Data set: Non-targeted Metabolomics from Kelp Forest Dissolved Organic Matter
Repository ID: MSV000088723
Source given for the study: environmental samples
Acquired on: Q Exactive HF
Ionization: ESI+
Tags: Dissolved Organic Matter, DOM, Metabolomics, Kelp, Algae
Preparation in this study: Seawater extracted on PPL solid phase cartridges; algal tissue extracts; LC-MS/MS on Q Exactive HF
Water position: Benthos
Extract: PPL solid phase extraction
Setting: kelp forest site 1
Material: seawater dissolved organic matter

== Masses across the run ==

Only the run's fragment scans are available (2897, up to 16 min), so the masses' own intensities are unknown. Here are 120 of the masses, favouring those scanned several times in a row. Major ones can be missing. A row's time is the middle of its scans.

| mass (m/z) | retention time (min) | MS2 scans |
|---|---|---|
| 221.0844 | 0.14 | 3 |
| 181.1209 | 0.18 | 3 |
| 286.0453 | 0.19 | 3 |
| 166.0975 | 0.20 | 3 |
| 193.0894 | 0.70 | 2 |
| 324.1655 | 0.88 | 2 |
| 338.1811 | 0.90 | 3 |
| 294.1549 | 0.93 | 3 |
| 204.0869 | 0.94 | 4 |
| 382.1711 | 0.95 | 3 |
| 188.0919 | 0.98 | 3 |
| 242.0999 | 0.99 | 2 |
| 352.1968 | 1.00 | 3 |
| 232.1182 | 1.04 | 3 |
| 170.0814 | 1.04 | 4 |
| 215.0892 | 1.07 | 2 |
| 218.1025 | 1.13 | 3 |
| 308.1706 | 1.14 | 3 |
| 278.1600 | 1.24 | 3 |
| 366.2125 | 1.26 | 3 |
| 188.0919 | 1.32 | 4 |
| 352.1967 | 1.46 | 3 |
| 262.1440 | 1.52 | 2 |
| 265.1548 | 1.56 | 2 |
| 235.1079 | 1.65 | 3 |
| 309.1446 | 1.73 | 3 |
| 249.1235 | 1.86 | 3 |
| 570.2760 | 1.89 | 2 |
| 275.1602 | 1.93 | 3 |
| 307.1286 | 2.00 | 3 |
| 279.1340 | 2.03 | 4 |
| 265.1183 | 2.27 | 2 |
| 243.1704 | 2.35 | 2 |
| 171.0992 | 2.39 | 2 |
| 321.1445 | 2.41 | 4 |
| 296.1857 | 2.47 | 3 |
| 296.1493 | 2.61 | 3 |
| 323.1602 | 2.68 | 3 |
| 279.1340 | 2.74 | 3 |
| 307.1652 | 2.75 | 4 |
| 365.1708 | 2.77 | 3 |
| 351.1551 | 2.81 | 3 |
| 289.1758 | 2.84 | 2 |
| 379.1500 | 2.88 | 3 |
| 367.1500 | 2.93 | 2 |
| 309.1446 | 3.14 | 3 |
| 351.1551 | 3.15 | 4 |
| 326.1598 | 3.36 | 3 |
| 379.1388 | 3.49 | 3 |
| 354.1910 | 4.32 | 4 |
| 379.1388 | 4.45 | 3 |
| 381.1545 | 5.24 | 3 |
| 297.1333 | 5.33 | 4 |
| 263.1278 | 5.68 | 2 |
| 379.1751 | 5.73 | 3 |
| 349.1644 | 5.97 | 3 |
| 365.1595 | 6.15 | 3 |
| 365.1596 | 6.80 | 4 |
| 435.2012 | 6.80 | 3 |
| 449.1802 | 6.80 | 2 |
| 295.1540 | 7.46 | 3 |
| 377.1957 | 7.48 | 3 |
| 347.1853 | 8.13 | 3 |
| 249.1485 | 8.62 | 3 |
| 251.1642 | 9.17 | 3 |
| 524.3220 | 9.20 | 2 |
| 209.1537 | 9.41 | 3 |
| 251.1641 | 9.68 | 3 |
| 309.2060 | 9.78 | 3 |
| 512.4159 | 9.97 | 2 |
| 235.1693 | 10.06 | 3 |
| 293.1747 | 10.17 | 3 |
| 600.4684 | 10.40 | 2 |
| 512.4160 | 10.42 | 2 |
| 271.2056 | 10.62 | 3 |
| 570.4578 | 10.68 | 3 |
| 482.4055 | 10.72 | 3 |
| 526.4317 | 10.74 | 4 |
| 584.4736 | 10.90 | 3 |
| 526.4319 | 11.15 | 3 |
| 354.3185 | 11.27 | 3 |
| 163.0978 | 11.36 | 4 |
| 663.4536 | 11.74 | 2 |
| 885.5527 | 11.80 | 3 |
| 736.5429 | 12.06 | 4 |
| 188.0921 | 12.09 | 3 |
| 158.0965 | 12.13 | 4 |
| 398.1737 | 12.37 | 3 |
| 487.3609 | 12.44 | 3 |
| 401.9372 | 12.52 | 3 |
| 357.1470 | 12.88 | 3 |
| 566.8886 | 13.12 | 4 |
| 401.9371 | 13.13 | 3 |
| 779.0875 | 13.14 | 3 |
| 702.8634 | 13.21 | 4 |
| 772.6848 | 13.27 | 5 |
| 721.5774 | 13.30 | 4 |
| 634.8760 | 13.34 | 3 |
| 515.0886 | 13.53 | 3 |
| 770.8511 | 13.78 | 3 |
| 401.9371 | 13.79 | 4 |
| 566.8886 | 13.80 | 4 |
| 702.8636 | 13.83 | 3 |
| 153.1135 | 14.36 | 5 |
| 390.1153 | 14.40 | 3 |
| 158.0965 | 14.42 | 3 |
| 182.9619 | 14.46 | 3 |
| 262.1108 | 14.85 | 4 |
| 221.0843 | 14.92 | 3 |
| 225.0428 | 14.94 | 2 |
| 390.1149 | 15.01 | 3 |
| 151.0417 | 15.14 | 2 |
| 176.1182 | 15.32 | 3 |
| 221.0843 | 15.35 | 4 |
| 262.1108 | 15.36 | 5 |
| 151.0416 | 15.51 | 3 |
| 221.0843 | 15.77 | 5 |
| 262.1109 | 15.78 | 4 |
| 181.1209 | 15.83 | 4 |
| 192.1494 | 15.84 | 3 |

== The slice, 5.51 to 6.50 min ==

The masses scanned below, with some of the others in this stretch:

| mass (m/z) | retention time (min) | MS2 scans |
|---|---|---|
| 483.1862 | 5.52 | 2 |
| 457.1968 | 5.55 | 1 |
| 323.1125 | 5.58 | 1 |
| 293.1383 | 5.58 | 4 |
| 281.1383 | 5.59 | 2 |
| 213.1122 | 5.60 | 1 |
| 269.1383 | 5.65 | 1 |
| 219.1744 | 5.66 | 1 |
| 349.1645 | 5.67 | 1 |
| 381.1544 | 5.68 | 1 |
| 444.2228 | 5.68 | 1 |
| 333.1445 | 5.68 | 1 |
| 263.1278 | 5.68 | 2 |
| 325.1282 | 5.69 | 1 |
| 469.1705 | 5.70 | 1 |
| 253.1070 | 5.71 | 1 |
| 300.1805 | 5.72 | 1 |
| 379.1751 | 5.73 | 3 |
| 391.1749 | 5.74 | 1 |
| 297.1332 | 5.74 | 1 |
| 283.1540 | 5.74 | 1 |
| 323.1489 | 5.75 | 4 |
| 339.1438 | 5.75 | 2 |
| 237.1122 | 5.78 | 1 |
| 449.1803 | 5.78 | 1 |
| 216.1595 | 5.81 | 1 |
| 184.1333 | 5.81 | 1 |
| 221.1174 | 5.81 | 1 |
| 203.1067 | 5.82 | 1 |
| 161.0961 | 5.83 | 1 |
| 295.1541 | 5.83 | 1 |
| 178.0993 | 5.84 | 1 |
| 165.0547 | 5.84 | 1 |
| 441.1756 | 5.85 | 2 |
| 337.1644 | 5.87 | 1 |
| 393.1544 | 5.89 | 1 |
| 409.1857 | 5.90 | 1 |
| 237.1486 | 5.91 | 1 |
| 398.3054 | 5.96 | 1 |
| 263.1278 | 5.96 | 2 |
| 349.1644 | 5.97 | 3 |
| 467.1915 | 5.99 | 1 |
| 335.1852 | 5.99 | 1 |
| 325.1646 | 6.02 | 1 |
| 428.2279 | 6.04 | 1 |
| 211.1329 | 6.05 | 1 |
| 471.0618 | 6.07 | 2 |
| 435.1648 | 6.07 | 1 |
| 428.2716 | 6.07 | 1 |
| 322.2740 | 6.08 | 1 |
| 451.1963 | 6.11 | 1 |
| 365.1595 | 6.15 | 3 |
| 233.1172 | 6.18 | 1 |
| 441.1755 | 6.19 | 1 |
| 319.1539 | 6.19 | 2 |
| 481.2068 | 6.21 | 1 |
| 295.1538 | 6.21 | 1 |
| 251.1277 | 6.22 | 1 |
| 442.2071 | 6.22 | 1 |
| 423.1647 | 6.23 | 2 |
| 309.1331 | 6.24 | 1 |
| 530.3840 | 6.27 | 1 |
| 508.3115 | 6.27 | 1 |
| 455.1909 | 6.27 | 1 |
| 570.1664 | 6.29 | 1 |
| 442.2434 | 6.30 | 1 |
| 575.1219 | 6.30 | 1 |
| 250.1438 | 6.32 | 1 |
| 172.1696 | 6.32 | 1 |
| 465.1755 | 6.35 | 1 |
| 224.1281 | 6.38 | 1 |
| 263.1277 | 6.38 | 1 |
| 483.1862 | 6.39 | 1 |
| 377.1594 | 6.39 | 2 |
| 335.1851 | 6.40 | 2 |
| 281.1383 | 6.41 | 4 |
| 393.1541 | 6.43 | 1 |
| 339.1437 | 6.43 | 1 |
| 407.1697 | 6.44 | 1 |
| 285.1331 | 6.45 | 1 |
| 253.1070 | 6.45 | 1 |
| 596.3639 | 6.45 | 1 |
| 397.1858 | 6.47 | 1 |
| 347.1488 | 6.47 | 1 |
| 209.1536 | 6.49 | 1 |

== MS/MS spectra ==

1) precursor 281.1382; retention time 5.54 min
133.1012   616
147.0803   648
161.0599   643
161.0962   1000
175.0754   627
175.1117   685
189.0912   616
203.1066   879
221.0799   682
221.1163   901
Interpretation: C15H21O5+; most likely C15H20O5 as [M+H]+. No structure assigned. Confidence 0.83.
Peak assignments:
  203.1066 = C13H15O2+
  189.0912 = C12H13O2+
  175.1117 = C12H15O+
  175.0754 = C11H11O2+
  161.0962 = C11H13O+
  161.0599 = C10H9O2+
  147.0803 = C10H11O+
  133.1012 = C10H13+

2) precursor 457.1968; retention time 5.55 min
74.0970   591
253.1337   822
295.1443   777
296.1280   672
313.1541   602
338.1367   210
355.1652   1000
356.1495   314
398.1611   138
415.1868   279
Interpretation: Composition C24H29N2O7+; not identified further. Confidence 0.99.
Peak assignments:
  415.1868 = C22H27N2O6+
  398.1611 = C22H24NO6+
  356.1495 = C20H22NO5+
  355.1652 = C20H23N2O4+
  338.1367 = C17H22O7+•
  296.1280 = C18H18NO3+
  295.1443 = C18H19N2O2+
  253.1337 = C16H17N2O+
  74.0970 = C4H12N+

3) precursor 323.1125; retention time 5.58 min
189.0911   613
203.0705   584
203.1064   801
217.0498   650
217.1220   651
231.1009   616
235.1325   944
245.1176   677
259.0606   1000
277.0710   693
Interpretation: C16H19O7+; most likely C16H18O7 as [M+H]+. No structure assigned. Confidence 0.83.
Peak assignments:
  277.0710 = C14H13O6+
  259.0606 = C14H11O5+
  245.1176 = C15H17O3+
  235.1325 = C14H19O3+
  217.1220 = C14H17O2+
  217.0498 = C12H9O4+
  203.1064 = C13H15O2+
  203.0705 = C12H11O3+
  189.0911 = C12H13O2+

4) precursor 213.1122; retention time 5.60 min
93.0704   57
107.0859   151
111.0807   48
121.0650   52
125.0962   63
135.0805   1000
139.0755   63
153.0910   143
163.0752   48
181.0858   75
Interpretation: Composition C11H17O4+; not identified further. Confidence 1.00.
Peak assignments:
  181.0858 = C10H13O3+
  163.0752 = C10H11O2+
  153.0910 = C9H13O2+
  139.0755 = C8H11O2+
  135.0805 = C9H11O+
  125.0962 = C8H13O+
  121.0650 = C8H9O+
  111.0807 = C7H11O+
  107.0859 = C8H11+
  93.0704 = C7H9+

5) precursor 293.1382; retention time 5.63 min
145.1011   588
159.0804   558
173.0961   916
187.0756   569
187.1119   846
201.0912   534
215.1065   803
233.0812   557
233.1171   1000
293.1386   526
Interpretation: Composition C16H21O5+; not identified further. Confidence 1.00.
Peak assignments:
  293.1386 = C16H21O5+ precursor
  233.1171 = C14H17O3+
  233.0812 = C13H13O4+
  215.1065 = C14H15O2+
  201.0912 = C13H13O2+
  187.1119 = C13H15O+
  187.0756 = C12H11O2+
  173.0961 = C12H13O+
  159.0804 = C11H11O+
  145.1011 = C11H13+

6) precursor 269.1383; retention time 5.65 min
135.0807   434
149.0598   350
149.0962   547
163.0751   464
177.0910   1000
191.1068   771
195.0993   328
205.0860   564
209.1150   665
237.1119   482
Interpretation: C14H21O5+; most likely C14H20O5 as [M+H]+. No structure assigned. Confidence 0.95.
Peak assignments:
  237.1119 = C13H17O4+
  205.0860 = C12H13O3+
  191.1068 = C12H15O2+
  177.0910 = C11H13O2+
  163.0751 = C10H11O2+
  149.0962 = C10H13O+
  149.0598 = C9H9O2+
  135.0807 = C9H11O+

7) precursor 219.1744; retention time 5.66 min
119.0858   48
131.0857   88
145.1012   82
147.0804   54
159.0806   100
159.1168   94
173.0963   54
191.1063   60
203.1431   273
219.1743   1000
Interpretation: Composition C15H23O+; not identified further. Confidence 1.00.
Peak assignments:
  219.1743 = C15H23O+ precursor
  203.1431 = C14H19O+
  159.1168 = C12H15+
  147.0804 = C10H11O+
  145.1012 = C11H13+
  131.0857 = C10H11+
  119.0858 = C9H11+

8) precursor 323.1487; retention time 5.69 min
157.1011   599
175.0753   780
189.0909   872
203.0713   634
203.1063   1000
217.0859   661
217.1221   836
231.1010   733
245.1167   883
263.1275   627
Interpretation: C17H23O6+; most likely C17H22O6 as [M+H]+. No structure assigned. Confidence 0.92.
Peak assignments:
  263.1275 = C15H19O4+
  245.1167 = C15H17O3+
  217.1221 = C14H17O2+
  217.0859 = C13H13O3+
  203.1063 = C13H15O2+
  203.0713 = C12H11O3+
  189.0909 = C12H13O2+
  175.0753 = C11H11O2+
  157.1011 = C12H13+

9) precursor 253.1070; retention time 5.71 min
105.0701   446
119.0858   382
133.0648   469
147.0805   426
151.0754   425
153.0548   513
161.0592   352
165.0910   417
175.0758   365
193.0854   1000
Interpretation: Composition C13H17O5+; not identified further. Confidence 1.00.
Peak assignments:
  193.0854 = C11H13O3+
  175.0758 = C11H11O2+
  165.0910 = C10H13O2+
  161.0592 = C10H9O2+
  153.0548 = C8H9O3+
  151.0754 = C9H11O2+
  147.0805 = C10H11O+
  133.0648 = C9H9O+
  119.0858 = C9H11+
  105.0701 = C8H9+

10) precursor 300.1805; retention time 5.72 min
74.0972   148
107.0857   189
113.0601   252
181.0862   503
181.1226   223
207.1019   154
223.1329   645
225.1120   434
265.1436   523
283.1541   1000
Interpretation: Composition C15H26NO5+; not identified further. Confidence 1.00.
Peak assignments:
  283.1541 = C15H23O5+
  265.1436 = C15H21O4+
  225.1120 = C12H17O4+
  223.1329 = C13H19O3+
  207.1019 = C12H15O3+
  181.1226 = C11H17O2+
  181.0862 = C10H13O3+
  113.0601 = C6H9O2+
  107.0857 = C8H11+

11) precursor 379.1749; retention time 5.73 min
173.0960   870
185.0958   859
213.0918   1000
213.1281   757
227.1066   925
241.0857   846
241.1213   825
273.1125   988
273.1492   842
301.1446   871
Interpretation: C20H27O7+; most likely C20H26O7 as [M+H]+. No structure assigned. Confidence 0.93.
Peak assignments:
  301.1446 = C18H21O4+
  273.1492 = C17H21O3+
  273.1125 = C16H17O4+
  227.1066 = C15H15O2+
  213.1281 = C15H17O+
  213.0918 = C14H13O2+
  185.0958 = C13H13O+
  173.0960 = C12H13O+

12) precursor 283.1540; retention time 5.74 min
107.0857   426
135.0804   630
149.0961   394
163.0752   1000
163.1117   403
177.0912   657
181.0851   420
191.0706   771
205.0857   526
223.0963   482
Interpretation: C15H23O5+; most likely C15H22O5 as [M+H]+. No structure assigned. Confidence 0.91.
Peak assignments:
  223.0963 = C12H15O4+
  205.0857 = C12H13O3+
  177.0912 = C11H13O2+
  163.1117 = C11H15O+
  163.0752 = C10H11O2+
  149.0961 = C10H13O+
  135.0804 = C9H11O+
  107.0857 = C8H11+

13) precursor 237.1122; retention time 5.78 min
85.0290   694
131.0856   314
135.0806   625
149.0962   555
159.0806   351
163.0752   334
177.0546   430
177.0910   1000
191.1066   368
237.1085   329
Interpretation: Composition C13H17O4+; not identified further. Confidence 1.00.
Peak assignments:
  191.1066 = C12H15O2+
  177.0910 = C11H13O2+
  177.0546 = C10H9O3+
  163.0752 = C10H11O2+
  159.0806 = C11H11O+
  149.0962 = C10H13O+
  135.0806 = C9H11O+
  131.0856 = C10H11+
  85.0290 = C4H5O2+

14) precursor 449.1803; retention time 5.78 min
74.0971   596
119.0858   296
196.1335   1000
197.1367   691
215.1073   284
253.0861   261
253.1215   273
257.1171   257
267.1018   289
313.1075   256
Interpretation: By mass alone: 119.0858 C9H11+, 74.0971 C4H12N+.

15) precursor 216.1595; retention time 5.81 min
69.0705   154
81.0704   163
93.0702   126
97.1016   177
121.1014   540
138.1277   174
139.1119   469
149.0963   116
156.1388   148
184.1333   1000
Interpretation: C11H22NO3+; most likely C11H21NO3 as [M+H]+. No structure assigned. Confidence 0.99. Likely class: Fatty Acyls.
Peak assignments:
  184.1333 = C10H18NO2+
  156.1388 = C9H18NO+
  149.0963 = C10H13O+
  139.1119 = C9H15O+
  138.1277 = C9H16N+
  121.1014 = C9H13+
  97.1016 = C7H13+
  93.0702 = C7H9+
  81.0704 = C6H9+
  69.0705 = C5H9+

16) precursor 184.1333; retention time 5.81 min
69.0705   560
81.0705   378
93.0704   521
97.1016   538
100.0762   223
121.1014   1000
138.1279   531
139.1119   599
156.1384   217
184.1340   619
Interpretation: Composition C10H18NO2+; not identified further. Confidence 1.00.
Peak assignments:
  184.1340 = C10H18NO2+ precursor
  156.1384 = C9H18NO+
  139.1119 = C9H15O+
  138.1279 = C9H16N+
  121.1014 = C9H13+
  100.0762 = C5H10NO+
  97.1016 = C7H13+
  93.0704 = C7H9+
  81.0705 = C6H9+
  69.0705 = C5H9+

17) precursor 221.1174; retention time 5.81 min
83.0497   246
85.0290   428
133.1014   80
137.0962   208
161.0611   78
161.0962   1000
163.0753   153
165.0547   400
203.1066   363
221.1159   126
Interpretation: Composition C13H17O3+; not identified further. Confidence 1.00.
Peak assignments:
  221.1159 = C13H17O3+ precursor
  203.1066 = C13H15O2+
  165.0547 = C9H9O3+
  163.0753 = C10H11O2+
  161.0962 = C11H13O+
  137.0962 = C9H13O+
  133.1014 = C10H13+
  85.0290 = C4H5O2+
  83.0497 = C5H7O+

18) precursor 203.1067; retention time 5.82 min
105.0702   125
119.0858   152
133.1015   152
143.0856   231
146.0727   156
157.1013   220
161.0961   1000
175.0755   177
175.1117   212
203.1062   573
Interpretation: Composition C13H15O2+; not identified further. Confidence 1.00.
Peak assignments:
  203.1062 = C13H15O2+ precursor
  175.1117 = C12H15O+
  175.0755 = C11H11O2+
  161.0961 = C11H13O+
  157.1013 = C12H13+
  146.0727 = C10H10O+•
  143.0856 = C11H11+
  133.1015 = C10H13+
  119.0858 = C9H11+
  105.0702 = C8H9+

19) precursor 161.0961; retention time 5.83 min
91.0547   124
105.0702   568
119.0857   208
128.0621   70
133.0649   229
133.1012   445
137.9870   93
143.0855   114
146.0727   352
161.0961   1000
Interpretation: Composition C11H13O+; not identified further. Confidence 1.00.
Peak assignments:
  161.0961 = C11H13O+ precursor
  146.0727 = C10H10O+•
  143.0855 = C11H11+
  133.1012 = C10H13+
  133.0649 = C9H9O+
  128.0621 = C10H8+•
  119.0857 = C9H11+
  105.0702 = C8H9+
  91.0547 = C7H7+

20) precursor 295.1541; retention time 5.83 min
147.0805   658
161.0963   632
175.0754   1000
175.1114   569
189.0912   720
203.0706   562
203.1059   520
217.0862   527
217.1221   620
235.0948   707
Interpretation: C16H23O5+; most likely C16H22O5 as [M+H]+. No structure assigned. Confidence 0.84.
Peak assignments:
  217.1221 = C14H17O2+
  217.0862 = C13H13O3+
  189.0912 = C12H13O2+
  175.1114 = C12H15O+
  175.0754 = C11H11O2+
  161.0963 = C11H13O+
  147.0805 = C10H11O+

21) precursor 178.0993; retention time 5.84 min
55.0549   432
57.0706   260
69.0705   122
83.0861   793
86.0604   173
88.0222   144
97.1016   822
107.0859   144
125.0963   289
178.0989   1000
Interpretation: C8H17ClNO+; most likely C8H16ClNO as [M+H]+. No structure assigned. Confidence 0.89.
Peak assignments:
  178.0989 = C8H17ClNO+ precursor
  97.1016 = C7H13+
  86.0604 = C4H8NO+
  83.0861 = C6H11+
  69.0705 = C5H9+
  57.0706 = C4H9+
  55.0549 = C4H7+
Possible structures for C8H16ClNO [M+H]+ (probability):
  8-chlorooctanamide, NC(=O)CCCCCCCCl (0.34)
  3-chlorooctanamide, CCCCCC(Cl)CC(N)=O (0.06)
  something else (0.60)

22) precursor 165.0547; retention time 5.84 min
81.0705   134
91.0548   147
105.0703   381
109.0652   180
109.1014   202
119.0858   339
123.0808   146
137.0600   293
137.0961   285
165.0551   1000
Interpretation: Tentative composition C9H9O3+. Confidence 0.63.
Peak assignments:
  165.0551 = C9H9O3+ precursor
  137.0600 = C8H9O2+
  109.0652 = C7H9O+
  91.0548 = C7H7+
  81.0705 = C6H9+

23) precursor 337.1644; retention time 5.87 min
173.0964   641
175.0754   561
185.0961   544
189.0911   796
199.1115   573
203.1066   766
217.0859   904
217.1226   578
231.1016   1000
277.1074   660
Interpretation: C18H25O6+; most likely C18H24O6 as [M+H]+. No structure assigned. Confidence 0.86.
Peak assignments:
  277.1074 = C15H17O5+
  231.1016 = C14H15O3+
  217.1226 = C14H17O2+
  217.0859 = C13H13O3+
  203.1066 = C13H15O2+
  199.1115 = C14H15O+
  189.0911 = C12H13O2+
  185.0961 = C13H13O+
  175.0754 = C11H11O2+
  173.0964 = C12H13O+

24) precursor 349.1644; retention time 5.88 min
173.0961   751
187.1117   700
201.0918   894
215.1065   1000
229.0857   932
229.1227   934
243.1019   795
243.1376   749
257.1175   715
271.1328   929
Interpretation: C19H25O6+; most likely C19H24O6 as [M+H]+. No structure assigned. Confidence 0.85.
Peak assignments:
  271.1328 = C17H19O3+
  257.1175 = C16H17O3+
  243.1376 = C16H19O2+
  243.1019 = C15H15O3+
  229.1227 = C15H17O2+
  229.0857 = C14H13O3+
  215.1065 = C14H15O2+
  201.0918 = C13H13O2+
  187.1117 = C13H15O+
  173.0961 = C12H13O+

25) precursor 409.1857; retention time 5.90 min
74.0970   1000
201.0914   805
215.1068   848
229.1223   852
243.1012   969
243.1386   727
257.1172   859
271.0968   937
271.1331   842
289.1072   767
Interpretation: C21H29O8+; most likely C21H28O8 as [M+H]+. No structure assigned. Confidence 0.93.
Peak assignments:
  289.1072 = C16H17O5+
  271.1331 = C17H19O3+
  257.1172 = C16H17O3+
  243.1386 = C16H19O2+
  243.1012 = C15H15O3+
  229.1223 = C15H17O2+
  215.1068 = C14H15O2+
  201.0914 = C13H13O2+

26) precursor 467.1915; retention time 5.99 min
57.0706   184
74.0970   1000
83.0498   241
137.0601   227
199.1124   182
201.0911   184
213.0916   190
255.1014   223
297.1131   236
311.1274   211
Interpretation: By mass alone: 137.0601 C8H9O2+, 83.0498 C5H7O+, 74.0970 C4H12N+.

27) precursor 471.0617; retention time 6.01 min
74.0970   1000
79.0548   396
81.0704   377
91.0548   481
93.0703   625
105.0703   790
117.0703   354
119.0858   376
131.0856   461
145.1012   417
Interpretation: By mass alone: 145.1012 C11H13+, 131.0856 C10H11+, 119.0858 C9H11+, 117.0703 C9H9+, 105.0703 C8H9+, 93.0703 C7H9+, 91.0548 C7H7+, 81.0704 C6H9+, 79.0548 C6H7+, 74.0970 C4H12N+. Possible markers: 91.0548 (benzyl or tropylium).

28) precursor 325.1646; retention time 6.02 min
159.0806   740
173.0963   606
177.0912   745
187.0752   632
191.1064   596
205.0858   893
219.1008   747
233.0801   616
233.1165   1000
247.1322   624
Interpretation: C17H25O6+; most likely C17H24O6 as [M+H]+. No structure assigned. Confidence 0.79.
Peak assignments:
  205.0858 = C12H13O3+
  191.1064 = C12H15O2+
  177.0912 = C11H13O2+
  173.0963 = C12H13O+
  159.0806 = C11H11O+

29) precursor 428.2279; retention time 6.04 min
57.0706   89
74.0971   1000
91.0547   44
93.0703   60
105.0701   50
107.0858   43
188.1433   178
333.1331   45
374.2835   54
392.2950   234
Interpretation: Ranked ion formulas (unconfirmed): C21H34NO8+ 0.74. If C21H34NO8+: assigned ions: 333.1331 C18H21O6+, 188.1433 C13H18N+, 107.0858 C8H11+, 105.0701 C8H9+, 93.0703 C7H9+, 91.0547 C7H7+, 57.0706 C4H9+.

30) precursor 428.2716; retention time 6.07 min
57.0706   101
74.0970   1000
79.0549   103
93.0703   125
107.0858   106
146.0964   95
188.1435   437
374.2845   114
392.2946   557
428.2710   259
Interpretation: Ranked ion formulas (unconfirmed): C27H39ClNO+ 0.48. Losses from the precursor: HCl to 392.2946. By mass alone: 146.0964 C10H12N+, 107.0858 C8H11+, 93.0703 C7H9+, 74.0970 C4H12N+.

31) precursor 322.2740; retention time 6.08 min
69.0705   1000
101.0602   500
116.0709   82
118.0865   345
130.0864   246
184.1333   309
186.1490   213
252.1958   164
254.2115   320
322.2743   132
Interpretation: C20H36NO2+; most likely C20H35NO2 as [M+H]+. No structure assigned. Confidence 0.86.
Peak assignments:
  322.2743 = C20H36NO2+ precursor
  254.2115 = C15H28NO2+
  252.1958 = C15H26NO2+
  186.1490 = C10H20NO2+
  184.1333 = C10H18NO2+
  130.0864 = C6H12NO2+
  118.0865 = C5H12NO2+
  116.0709 = C5H10NO2+
  101.0602 = C5H9O2+
  69.0705 = C5H9+

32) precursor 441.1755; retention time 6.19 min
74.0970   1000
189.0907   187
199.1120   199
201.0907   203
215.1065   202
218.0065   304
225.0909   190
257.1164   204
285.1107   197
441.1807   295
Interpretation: Tentative composition C21H29O10+. Confidence 0.81.
Peak assignments:
  441.1807 = C21H29O10+ precursor
  225.0909 = C15H13O2+
  218.0065 = C7H6O8+•
  215.1065 = C14H15O2+
  201.0907 = C13H13O2+
  199.1120 = C14H15O+
  189.0907 = C12H13O2+
Possible structures for C21H28O10 [M+H]+ (probability):
  CC(=O)OCC12CC(OC(C)=O)C(C)=CC1OC1(O)C(O)C(OC(C)=O)C2(C)C12CO2 (0.19)
  CC(=O)OCC12C(C=C(C)C(O)C1O)OC1C(OC(C)=O)C(OC(C)=O)C2(C)C12CO2 (0.09)
  something else (0.72)

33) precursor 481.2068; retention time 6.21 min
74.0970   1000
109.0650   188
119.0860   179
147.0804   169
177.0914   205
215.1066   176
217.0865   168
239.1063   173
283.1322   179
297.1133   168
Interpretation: By mass alone: 147.0804 C10H11O+, 119.0860 C9H11+, 109.0650 C7H9O+, 74.0970 C4H12N+.

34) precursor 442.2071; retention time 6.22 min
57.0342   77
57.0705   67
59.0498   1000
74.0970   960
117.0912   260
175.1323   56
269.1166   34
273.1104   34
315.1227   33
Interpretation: By mass alone: 117.0912 C6H13O2+, 74.0970 C4H12N+.

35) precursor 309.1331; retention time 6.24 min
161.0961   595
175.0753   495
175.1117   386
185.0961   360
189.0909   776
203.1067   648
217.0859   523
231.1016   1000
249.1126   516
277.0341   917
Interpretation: C16H21O6+; most likely C16H20O6 as [M+H]+. No structure assigned. Confidence 0.84.
Peak assignments:
  249.1126 = C14H17O4+
  231.1016 = C14H15O3+
  217.0859 = C13H13O3+
  203.1067 = C13H15O2+
  189.0909 = C12H13O2+
  185.0961 = C13H13O+
  175.1117 = C12H15O+
  175.0753 = C11H11O2+
  161.0961 = C11H13O+

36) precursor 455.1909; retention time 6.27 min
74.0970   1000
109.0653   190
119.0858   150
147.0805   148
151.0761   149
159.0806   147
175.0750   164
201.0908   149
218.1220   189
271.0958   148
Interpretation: Tentative composition C22H31O10+. This scan alone may not settle the call. Confidence 0.79.
Peak assignments:
  201.0908 = C13H13O2+
  175.0750 = C11H11O2+
  159.0806 = C11H11O+
  151.0761 = C9H11O2+
  147.0805 = C10H11O+
  119.0858 = C9H11+
  109.0653 = C7H9O+

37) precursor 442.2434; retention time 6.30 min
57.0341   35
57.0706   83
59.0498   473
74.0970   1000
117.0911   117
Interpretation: Tentative composition C22H36NO8+. This scan alone may not settle the call. Confidence 0.75.
Peak assignments:
  117.0911 = C6H13O2+
  59.0498 = C3H7O+
  57.0706 = C4H9+

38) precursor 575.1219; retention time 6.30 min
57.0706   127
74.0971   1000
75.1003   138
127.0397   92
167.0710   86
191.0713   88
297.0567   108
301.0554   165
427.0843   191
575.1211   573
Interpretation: Composition C21H28NaO17+; not identified further. This ion alone may not settle the call.

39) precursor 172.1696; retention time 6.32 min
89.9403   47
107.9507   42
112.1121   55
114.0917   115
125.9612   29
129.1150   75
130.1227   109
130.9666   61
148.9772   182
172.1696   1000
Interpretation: Composition C10H22NO+; not identified further.

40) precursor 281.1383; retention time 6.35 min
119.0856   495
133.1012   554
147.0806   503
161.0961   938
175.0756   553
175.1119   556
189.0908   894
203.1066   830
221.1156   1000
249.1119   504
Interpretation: C15H21O5+; most likely C15H20O5 as [M+H]+. No structure assigned. Confidence 0.87.
Peak assignments:
  249.1119 = C14H17O4+
  203.1066 = C13H15O2+
  189.0908 = C12H13O2+
  175.1119 = C12H15O+
  175.0756 = C11H11O2+
  161.0961 = C11H13O+
  147.0806 = C10H11O+
  133.1012 = C10H13+
  119.0856 = C9H11+

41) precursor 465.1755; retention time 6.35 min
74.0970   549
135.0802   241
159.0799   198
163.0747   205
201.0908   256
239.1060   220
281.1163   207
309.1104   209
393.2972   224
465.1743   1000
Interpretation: Tentative composition C23H29O10+. Confidence 0.78.
Peak assignments:
  465.1743 = C23H29O10+ precursor
  201.0908 = C13H13O2+
  163.0747 = C10H11O2+
  159.0799 = C11H11O+
  135.0802 = C9H11O+

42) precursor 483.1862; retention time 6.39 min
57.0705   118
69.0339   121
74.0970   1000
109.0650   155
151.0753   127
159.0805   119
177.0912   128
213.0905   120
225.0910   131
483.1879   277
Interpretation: Tentative composition C23H31O11+. This ion alone may not settle the call. Confidence 0.73.
Peak assignments:
  483.1879 = C23H31O11+ precursor
  225.0910 = C15H13O2+
  213.0905 = C14H13O2+
  177.0912 = C11H13O2+
  159.0805 = C11H11O+
  151.0753 = C9H11O2+
  109.0650 = C7H9O+
  69.0339 = C4H5O+
  57.0705 = C4H9+

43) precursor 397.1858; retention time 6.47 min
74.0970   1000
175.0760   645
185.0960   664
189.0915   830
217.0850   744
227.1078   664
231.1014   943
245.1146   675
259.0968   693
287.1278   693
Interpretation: C20H29O8+; most likely C20H28O8 as [M+H]+. No structure assigned. Confidence 0.78.
Peak assignments:
  287.1278 = C17H19O4+
  231.1014 = C14H15O3+
  189.0915 = C12H13O2+
  185.0960 = C13H13O+
  175.0760 = C11H11O2+
Possible structures for C20H28O8 [M+H]+ (probability):
  C=C1C(=O)OC2C1C(OC(=O)C(C)CC)CC(C)(O)C1(O)C(O)C3OC3(C)C21 (0.19)
  Niveusin A, 2-methylbutyrate, C=C1C(=O)OC2C=C(CO)C3(O)CC(O)C(C)(CC(OC(=O)C(C)CC)C12)O3 (0.06)
  something else (0.75)

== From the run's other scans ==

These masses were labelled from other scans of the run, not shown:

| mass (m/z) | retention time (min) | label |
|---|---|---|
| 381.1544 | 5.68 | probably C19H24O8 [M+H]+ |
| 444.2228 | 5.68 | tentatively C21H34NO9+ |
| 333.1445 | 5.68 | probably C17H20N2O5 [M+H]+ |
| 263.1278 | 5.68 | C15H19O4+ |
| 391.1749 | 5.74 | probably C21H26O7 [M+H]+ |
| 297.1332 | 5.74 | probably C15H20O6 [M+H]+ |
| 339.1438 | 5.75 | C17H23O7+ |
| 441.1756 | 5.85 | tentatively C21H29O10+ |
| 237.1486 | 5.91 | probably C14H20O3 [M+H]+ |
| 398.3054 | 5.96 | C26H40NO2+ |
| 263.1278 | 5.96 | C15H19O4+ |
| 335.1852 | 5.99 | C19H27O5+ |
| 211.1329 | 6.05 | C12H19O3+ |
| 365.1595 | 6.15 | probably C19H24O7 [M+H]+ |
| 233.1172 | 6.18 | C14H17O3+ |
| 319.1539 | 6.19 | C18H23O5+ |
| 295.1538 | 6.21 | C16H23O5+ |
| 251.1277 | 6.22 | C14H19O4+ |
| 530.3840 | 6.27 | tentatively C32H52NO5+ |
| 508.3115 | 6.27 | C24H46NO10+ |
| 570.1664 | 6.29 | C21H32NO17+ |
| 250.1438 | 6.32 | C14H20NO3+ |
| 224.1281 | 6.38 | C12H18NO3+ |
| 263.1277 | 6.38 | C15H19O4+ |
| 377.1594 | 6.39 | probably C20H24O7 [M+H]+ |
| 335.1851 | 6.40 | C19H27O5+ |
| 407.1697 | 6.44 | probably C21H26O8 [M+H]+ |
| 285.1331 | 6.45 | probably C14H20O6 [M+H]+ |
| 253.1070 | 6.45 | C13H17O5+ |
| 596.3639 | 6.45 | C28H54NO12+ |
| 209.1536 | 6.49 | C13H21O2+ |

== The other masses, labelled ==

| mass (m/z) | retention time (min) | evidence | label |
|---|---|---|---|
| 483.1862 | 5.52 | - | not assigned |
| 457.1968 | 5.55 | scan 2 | C24H29N2O7+ |
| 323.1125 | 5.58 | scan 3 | probably C16H18O7 [M+H]+ |
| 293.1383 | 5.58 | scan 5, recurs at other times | C16H21O5+ (perhaps background, or a peak's tail) |
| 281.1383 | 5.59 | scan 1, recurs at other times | probably C15H20O5 [M+H]+ (perhaps background, or a peak's tail) |
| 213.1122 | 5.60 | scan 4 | C11H17O4+ |
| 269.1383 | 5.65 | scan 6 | probably C14H20O5 [M+H]+ |
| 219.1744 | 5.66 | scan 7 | C15H23O+ |
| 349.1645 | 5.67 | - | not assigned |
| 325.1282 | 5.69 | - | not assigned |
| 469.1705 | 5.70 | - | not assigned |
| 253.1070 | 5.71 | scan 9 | C13H17O5+ |
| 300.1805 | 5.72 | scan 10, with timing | probably [M+NH4]+ of the molecule that gives 283.1540 (C15H22O5) |
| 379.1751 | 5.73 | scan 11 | probably C20H26O7 [M+H]+ |
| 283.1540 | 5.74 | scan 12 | probably C15H22O5 [M+H]+ |
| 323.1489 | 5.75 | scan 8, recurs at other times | probably C17H22O6 [M+H]+ (perhaps background, or a peak's tail) |
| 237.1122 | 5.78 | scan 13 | C13H17O4+ |
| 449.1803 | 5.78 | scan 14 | not assigned |
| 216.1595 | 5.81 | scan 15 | probably C11H21NO3 [M+H]+ |
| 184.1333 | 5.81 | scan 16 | C10H18NO2+ |
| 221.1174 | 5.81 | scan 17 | C13H17O3+ |
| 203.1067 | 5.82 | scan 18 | C13H15O2+ |
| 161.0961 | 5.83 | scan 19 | C11H13O+ |
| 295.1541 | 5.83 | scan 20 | probably C16H22O5 [M+H]+ |
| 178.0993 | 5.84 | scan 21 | probably C8H16ClNO [M+H]+ |
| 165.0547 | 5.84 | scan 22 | tentatively C9H9O3+ |
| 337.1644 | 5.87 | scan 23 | probably C18H24O6 [M+H]+ |
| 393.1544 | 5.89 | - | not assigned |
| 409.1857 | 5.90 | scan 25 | probably C21H28O8 [M+H]+ |
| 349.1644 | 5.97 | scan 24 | probably C19H24O6 [M+H]+ |
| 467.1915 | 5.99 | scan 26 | not assigned |
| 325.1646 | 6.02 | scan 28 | probably C17H24O6 [M+H]+ |
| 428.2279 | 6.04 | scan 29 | not assigned |
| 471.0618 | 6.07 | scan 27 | not assigned |
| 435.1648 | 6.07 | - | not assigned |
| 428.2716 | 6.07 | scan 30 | not assigned |
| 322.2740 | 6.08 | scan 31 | probably C20H35NO2 [M+H]+ |
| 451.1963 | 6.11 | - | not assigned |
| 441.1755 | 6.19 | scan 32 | tentatively C21H29O10+ |
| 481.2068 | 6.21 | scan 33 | not assigned |
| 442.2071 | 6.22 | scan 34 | not assigned |
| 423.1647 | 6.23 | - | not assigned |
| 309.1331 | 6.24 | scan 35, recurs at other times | probably C16H20O6 [M+H]+ (perhaps background, or a peak's tail) |
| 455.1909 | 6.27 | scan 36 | tentatively C22H31O10+ |
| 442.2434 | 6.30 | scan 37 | tentatively C22H36NO8+ |
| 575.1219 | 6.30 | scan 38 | probably C21H28NaO17+ |
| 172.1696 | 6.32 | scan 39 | probably C10H22NO+ |
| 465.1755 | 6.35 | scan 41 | tentatively C23H29O10+ |
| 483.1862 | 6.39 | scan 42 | tentatively C23H31O11+ |
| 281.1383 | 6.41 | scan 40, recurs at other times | probably C15H20O5 [M+H]+ (perhaps background, or a peak's tail) |
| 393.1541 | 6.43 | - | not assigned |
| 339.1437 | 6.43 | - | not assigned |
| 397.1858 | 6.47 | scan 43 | probably C20H28O8 [M+H]+ |
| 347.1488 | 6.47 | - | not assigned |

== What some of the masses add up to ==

- At 5.74 min, 2 masses probably come from one molecule, C15H22O5: 283.1540 [M+H]+ and 300.1805 [M+NH4]+.